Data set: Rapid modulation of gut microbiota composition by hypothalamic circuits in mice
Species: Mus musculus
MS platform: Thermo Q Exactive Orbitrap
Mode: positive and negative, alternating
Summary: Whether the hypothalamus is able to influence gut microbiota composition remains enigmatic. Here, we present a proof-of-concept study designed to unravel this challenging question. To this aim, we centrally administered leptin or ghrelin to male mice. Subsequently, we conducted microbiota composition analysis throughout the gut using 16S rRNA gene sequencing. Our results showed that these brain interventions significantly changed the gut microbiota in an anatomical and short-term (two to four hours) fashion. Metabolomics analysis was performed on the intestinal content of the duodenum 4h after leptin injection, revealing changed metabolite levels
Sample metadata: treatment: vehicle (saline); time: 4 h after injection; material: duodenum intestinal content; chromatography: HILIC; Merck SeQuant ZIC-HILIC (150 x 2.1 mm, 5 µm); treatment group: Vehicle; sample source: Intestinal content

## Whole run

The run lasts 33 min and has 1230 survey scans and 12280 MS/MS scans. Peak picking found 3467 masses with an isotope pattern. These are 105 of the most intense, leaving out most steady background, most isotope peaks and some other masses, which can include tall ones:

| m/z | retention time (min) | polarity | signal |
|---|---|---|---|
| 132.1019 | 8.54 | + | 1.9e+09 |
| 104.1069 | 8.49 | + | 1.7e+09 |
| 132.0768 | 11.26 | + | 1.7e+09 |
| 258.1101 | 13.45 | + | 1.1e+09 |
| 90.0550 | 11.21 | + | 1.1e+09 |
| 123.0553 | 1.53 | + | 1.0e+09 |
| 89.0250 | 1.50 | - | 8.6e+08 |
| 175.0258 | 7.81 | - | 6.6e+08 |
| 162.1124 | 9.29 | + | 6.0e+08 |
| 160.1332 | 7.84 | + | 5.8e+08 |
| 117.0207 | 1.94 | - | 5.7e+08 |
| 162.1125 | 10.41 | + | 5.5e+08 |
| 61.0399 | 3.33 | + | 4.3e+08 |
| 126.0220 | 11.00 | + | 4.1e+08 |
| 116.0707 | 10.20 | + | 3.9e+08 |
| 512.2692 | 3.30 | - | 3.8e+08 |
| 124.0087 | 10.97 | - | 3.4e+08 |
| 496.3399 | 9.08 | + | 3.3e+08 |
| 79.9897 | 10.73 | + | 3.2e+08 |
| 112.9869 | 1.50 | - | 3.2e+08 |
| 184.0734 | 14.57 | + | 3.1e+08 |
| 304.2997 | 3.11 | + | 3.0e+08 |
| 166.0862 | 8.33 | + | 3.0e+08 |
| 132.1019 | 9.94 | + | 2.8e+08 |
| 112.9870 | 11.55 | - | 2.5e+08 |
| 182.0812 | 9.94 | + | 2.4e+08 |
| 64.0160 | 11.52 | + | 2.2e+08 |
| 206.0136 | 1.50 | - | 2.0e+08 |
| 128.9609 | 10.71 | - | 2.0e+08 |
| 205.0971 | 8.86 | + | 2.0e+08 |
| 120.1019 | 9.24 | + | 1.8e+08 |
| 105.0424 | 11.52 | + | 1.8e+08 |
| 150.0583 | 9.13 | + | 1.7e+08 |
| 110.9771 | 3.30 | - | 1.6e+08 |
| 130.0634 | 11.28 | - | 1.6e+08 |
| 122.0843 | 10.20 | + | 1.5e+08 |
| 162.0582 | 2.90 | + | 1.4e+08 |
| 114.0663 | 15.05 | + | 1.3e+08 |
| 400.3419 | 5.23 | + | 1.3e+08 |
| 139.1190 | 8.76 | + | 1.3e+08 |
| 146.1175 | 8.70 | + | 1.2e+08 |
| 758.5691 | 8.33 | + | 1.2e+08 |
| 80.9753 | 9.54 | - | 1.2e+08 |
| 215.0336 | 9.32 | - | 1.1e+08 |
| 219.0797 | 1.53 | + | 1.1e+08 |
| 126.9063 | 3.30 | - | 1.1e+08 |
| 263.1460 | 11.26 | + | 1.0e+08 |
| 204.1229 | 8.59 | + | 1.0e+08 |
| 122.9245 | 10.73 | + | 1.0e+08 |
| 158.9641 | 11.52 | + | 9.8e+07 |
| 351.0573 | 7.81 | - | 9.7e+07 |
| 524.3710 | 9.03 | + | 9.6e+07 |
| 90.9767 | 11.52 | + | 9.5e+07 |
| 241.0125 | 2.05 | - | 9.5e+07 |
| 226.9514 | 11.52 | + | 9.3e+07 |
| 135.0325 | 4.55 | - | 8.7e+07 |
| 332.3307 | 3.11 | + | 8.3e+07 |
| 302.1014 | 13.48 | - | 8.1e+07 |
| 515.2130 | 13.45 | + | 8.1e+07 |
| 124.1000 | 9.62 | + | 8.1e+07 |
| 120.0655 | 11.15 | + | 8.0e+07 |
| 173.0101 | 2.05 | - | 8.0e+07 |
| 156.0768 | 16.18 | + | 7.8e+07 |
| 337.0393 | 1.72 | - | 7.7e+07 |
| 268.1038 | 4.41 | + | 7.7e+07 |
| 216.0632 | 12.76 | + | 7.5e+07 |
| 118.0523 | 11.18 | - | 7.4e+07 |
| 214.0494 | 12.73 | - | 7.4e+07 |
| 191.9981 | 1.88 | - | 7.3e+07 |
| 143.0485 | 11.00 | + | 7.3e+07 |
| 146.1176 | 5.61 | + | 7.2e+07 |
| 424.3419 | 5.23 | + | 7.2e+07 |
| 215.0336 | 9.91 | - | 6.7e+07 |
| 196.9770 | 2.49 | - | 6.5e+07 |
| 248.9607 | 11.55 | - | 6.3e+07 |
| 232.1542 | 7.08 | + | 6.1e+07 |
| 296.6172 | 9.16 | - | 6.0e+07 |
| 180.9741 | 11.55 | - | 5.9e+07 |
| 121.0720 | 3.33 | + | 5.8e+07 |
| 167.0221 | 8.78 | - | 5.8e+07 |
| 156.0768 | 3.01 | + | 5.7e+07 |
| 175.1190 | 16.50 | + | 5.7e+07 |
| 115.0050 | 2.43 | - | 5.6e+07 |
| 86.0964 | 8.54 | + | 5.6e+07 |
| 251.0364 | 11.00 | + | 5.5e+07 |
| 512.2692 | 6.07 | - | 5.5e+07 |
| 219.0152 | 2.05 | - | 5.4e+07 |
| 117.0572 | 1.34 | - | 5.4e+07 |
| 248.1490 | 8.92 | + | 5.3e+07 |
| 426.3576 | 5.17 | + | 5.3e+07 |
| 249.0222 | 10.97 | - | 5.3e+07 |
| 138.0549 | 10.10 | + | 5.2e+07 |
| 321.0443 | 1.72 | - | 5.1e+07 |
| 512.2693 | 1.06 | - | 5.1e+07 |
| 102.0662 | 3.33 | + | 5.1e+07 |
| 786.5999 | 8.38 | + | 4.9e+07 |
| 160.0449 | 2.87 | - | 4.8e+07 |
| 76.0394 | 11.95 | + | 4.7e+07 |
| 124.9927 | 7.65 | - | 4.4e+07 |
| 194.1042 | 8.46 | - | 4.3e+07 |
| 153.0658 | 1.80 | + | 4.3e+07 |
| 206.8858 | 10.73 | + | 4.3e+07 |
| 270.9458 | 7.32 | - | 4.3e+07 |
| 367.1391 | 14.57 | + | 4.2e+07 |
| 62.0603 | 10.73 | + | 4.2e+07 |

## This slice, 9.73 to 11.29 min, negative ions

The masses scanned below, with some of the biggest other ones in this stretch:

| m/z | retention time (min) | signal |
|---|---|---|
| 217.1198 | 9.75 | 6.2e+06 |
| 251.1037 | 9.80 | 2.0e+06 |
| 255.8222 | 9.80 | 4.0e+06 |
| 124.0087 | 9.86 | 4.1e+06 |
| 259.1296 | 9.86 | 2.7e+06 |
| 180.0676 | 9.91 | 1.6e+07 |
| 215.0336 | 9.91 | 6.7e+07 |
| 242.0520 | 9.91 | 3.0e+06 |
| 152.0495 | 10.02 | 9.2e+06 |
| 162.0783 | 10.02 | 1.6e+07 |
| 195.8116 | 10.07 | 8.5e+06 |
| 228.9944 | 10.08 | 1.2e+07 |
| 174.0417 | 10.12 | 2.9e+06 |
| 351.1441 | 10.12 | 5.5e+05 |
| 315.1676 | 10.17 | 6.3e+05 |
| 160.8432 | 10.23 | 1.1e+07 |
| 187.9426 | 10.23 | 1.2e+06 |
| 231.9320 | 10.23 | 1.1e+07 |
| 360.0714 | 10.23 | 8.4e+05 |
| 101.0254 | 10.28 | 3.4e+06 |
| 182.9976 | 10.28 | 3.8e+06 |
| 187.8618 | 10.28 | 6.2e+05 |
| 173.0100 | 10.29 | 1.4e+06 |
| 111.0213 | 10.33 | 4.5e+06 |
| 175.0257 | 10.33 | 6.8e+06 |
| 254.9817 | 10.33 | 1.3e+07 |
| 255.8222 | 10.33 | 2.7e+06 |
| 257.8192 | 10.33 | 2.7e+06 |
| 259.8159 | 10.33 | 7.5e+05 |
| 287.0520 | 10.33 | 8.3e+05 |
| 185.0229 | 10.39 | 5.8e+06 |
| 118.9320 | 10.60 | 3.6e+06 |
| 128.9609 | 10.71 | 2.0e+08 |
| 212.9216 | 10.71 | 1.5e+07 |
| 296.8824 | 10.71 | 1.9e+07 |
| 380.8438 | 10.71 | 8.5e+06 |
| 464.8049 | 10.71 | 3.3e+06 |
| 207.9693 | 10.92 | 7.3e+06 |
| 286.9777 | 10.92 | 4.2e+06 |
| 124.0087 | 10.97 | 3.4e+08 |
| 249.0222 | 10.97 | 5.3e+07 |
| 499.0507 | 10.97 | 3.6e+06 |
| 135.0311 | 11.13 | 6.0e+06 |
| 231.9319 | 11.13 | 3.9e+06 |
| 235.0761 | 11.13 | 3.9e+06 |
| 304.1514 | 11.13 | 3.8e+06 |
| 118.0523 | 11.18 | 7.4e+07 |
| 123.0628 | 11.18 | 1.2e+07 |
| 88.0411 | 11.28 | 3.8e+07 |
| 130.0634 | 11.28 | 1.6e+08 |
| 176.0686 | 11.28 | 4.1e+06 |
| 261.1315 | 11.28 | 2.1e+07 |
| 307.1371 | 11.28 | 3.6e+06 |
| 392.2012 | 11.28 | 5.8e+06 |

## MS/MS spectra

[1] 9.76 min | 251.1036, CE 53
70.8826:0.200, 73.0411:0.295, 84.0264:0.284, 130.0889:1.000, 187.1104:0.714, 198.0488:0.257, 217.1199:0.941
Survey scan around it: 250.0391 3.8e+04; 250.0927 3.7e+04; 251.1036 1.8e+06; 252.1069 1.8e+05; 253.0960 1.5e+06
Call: Tentative composition C12H15N2O4-. This scan alone may not settle the call. Some main peaks are unassigned, so the spectrum may be mixed.

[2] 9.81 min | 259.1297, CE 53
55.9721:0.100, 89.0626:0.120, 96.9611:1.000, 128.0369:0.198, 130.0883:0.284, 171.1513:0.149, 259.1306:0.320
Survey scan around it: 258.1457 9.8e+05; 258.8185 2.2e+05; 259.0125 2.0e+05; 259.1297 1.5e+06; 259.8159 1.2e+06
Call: Tentative composition C11H19N2O5-. This spectrum alone may not be enough to confirm it. Some main peaks are unassigned, so the spectrum may be mixed.

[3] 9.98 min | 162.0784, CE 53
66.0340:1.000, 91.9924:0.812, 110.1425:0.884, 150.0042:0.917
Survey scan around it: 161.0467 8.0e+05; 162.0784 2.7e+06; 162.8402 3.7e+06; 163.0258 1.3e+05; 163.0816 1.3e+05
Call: Tentative composition C7H8N5-. Some main peaks are unassigned, so the spectrum may be mixed.

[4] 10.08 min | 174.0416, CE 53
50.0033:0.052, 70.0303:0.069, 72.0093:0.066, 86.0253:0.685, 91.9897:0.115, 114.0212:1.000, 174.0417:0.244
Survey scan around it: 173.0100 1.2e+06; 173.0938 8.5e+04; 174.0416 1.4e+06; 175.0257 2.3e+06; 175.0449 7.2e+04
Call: Losses from the precursor: C2H4O2 to 114.0212. By mass alone: 86.0253 C3H4NO2-, 72.0093 C2H2NO2-, 70.0303 C3H4NO-.

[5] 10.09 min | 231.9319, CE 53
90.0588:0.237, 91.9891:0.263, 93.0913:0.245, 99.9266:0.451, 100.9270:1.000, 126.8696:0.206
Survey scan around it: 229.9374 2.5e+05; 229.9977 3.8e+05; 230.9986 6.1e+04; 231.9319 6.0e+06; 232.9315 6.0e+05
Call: Reads as inorganic or metal-containing ion. This scan alone may not settle the call. Confidence 0.78.

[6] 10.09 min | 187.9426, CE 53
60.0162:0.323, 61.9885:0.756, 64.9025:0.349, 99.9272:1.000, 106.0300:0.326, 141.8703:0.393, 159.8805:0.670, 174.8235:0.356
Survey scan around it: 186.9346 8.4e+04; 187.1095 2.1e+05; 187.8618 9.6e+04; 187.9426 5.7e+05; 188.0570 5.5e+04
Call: Reads as inorganic or metal-containing ion. Confidence 0.80.

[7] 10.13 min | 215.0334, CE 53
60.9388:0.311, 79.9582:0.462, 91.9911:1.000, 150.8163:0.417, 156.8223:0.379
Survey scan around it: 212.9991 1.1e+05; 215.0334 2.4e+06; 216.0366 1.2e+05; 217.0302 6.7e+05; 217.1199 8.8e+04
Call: Reads as inorganic or metal-containing ion. Confidence 0.65.

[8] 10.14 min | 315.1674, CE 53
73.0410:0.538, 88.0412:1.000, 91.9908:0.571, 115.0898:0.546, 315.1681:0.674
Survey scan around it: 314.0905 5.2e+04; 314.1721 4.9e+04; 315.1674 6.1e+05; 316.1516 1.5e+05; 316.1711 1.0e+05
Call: Ion C13H23N4O5-, likely [M-H]- of C13H24N4O5; structure open. Confidence 0.83.
Peak formulas, by exact mass: 73.0410: C2H5N2O- | 88.0412: C3H6NO2- | 315.1681: C13H23N4O5- precursor

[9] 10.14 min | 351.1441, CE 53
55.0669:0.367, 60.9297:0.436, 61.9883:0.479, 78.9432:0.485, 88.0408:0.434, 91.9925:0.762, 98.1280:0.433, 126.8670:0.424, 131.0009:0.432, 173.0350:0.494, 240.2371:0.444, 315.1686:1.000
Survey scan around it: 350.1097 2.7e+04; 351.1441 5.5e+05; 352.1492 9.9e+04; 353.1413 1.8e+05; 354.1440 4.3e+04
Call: Comes out with scan 8, and together they fit one molecule, C13H24N4O5, as [M-H]- there and [M+Cl]- here. The ion is then C13H24ClN4O5-.

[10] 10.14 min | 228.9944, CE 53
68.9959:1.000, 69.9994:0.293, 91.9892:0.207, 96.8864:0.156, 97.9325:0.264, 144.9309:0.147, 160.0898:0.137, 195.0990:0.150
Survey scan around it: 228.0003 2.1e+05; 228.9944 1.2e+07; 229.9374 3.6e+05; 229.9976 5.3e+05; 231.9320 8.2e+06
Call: Ion formula C4H3F6O4-; adduct and structure open. This scan alone may not settle the call. Some main peaks are unassigned, so the spectrum may be mixed.

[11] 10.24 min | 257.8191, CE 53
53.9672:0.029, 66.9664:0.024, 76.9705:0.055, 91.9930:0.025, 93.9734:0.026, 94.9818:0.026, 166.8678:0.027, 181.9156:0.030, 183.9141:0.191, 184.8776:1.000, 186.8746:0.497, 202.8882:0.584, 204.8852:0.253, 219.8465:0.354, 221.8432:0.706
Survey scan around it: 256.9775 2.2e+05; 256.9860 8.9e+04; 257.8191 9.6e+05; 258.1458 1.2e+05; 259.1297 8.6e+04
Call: Reads as inorganic or metal-containing ion. Confidence 0.80.

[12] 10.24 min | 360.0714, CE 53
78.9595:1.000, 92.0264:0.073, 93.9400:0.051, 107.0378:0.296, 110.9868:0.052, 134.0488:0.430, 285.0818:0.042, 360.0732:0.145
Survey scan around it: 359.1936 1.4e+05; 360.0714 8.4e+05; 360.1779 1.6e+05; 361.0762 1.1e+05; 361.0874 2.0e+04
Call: [M-H]- of C11H16N5O7P; best candidate, uncertain: COP(=O)(O)OCC1OC(n2cnc3c(N)ncnc32)C(O)C1O. Confidence 0.68. Class: Purine nucleotides.
Peak formulas, by exact mass: 78.9595: O3P- | 360.0732: C11H15N5O7P- precursor
Chance of each structure for C11H16N5O7P [M-H]-: COP(=O)(O)OCC1OC(n2cnc3c(N)ncnc32)C(O)C1O, p=0.68 | COP(=O)(O)OC1C(CO)OC(n2cnc3c(N)ncnc32)C1O, p=0.07 | 2'-O-methyladenosine 5'-monophosphate, COC1C(O)C(COP(=O)(O)O)OC1n1cnc2c(N)ncnc21, p=0.03 | other, p=0.22

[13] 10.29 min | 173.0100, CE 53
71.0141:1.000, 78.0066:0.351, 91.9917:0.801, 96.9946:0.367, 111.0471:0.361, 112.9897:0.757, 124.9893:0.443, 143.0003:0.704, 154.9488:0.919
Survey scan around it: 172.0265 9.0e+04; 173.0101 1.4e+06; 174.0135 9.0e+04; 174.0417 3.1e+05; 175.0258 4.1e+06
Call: Tentative composition C6H5O6-.

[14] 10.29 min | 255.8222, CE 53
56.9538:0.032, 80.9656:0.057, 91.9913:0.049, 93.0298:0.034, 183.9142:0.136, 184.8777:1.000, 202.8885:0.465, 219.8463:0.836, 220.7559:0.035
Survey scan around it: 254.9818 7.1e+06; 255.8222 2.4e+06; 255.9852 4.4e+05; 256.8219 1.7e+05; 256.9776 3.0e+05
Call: Reads as inorganic or metal-containing ion. Confidence 0.80.

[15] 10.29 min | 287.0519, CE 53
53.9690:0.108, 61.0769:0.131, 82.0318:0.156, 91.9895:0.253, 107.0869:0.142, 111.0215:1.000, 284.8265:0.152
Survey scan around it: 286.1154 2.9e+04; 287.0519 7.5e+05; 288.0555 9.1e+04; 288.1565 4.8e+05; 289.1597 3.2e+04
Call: By mass alone: 61.0769 C2H9N2-.

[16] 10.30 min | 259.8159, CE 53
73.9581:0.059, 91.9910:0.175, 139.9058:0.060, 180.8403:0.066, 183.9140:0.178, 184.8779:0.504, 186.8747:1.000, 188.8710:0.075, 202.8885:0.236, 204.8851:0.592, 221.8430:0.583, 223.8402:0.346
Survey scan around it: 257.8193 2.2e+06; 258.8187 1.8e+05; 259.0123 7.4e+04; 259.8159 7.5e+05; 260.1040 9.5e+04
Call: Reads as inorganic or metal-containing ion. Confidence 0.80.

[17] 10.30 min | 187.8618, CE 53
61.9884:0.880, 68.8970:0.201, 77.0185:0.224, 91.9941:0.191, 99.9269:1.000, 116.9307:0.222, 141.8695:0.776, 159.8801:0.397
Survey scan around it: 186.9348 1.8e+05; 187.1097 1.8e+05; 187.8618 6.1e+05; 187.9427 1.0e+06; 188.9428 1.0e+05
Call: Reads as inorganic or metal-containing ion. Confidence 0.80. The spectrum may be mixed.

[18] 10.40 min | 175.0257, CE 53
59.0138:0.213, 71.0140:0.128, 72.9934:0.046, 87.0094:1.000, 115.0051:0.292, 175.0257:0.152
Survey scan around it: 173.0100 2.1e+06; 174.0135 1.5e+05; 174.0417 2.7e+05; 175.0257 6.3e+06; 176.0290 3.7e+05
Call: Ion formula C6H7O6-; adduct and structure open. Confidence 0.90.
Peak formulas, by exact mass: 59.0138: C2H3O2- | 71.0140: C3H3O2- | 72.9934: C2HO3- | 87.0094: C3H3O3- | 175.0257: C6H7O6- precursor

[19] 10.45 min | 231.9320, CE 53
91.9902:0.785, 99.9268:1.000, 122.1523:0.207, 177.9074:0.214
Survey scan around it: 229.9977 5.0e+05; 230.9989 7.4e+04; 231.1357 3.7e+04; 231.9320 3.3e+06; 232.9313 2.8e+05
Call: Reads as inorganic or metal-containing ion. This scan alone may not settle the call. Confidence 0.78.

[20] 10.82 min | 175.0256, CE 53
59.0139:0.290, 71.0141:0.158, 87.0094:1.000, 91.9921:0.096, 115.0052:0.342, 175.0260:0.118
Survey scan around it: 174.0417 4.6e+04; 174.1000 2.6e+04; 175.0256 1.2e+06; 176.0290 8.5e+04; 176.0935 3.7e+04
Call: Possibly a dimer of the ion at 87.0094. Losses from the precursor: C2H4O2 to 115.0052. By mass alone: 71.0141 C3H3O2-, 59.0139 C2H3O2-.

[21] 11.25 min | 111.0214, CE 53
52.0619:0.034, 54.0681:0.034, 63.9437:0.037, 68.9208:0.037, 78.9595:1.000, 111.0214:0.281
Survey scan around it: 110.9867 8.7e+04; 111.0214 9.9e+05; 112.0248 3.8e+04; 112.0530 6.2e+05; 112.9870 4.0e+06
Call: Reads as inorganic or metal-containing ion. Confidence 0.65.

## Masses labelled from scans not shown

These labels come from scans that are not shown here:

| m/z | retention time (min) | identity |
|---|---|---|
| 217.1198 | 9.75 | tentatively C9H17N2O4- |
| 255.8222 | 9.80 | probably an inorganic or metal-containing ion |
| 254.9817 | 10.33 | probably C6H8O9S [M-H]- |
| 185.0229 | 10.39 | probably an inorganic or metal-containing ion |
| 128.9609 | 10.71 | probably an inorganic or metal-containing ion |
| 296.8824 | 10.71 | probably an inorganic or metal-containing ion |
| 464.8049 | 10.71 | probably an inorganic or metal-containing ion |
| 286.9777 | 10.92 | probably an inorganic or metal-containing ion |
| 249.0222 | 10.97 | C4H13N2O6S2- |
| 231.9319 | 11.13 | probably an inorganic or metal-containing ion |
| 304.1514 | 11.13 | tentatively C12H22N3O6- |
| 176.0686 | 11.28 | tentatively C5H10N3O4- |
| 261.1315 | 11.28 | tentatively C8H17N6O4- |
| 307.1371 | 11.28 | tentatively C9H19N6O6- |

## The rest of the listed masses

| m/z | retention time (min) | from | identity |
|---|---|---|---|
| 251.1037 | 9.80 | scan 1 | tentatively C12H15N2O4- (the spectrum may be mixed) |
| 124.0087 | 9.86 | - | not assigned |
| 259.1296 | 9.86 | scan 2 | tentatively C11H19N2O5- (the spectrum may be mixed) |
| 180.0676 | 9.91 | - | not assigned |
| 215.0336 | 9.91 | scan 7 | probably an inorganic or metal-containing ion |
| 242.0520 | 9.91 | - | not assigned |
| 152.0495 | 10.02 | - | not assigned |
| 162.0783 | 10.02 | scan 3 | tentatively C7H8N5- (the spectrum may be mixed) |
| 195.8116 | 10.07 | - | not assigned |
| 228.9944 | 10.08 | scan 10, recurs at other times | probably C4H3F6O4- (the spectrum may be mixed) (perhaps background, or a peak's tail) |
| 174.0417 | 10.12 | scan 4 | not assigned |
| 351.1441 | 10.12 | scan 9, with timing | probably [M+Cl]- of the molecule that gives 315.1676 (C13H24N4O5) |
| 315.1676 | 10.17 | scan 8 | probably C13H24N4O5 [M-H]- |
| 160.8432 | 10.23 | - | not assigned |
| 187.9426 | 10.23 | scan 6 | probably an inorganic or metal-containing ion |
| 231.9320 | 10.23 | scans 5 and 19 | probably an inorganic or metal-containing ion |
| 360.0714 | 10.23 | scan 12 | tentatively COP(=O)(O)OCC1OC(n2cnc3c(N)ncnc32)C(O)C1O, C11H16N5O7P [M-H]- |
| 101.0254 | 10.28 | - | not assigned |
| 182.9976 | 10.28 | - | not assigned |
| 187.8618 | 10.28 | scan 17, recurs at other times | probably an inorganic or metal-containing ion (perhaps background, or a peak's tail) |
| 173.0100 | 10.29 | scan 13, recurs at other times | tentatively C6H5O6- (perhaps background, or a peak's tail) |
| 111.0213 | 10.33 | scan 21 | probably an inorganic or metal-containing ion |
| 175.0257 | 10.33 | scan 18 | C6H7O6- |
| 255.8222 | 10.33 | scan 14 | probably an inorganic or metal-containing ion |
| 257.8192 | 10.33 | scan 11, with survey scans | probably an isotope peak of 255.8222 |
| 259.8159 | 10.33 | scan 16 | probably an inorganic or metal-containing ion |
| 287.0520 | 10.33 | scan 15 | not assigned |
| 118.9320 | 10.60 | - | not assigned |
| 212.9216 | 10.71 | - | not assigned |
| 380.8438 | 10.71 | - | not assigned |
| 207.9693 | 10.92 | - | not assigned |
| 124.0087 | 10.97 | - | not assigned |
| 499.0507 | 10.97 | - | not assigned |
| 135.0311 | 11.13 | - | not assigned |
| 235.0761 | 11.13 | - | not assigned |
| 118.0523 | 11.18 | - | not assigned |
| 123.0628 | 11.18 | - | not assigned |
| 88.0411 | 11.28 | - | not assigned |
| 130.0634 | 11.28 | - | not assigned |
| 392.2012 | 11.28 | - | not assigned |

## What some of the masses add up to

- At 10.17 min, 2 masses probably come from one molecule, C13H24N4O5: 315.1676 [M-H]- and 351.1441 [M+Cl]-.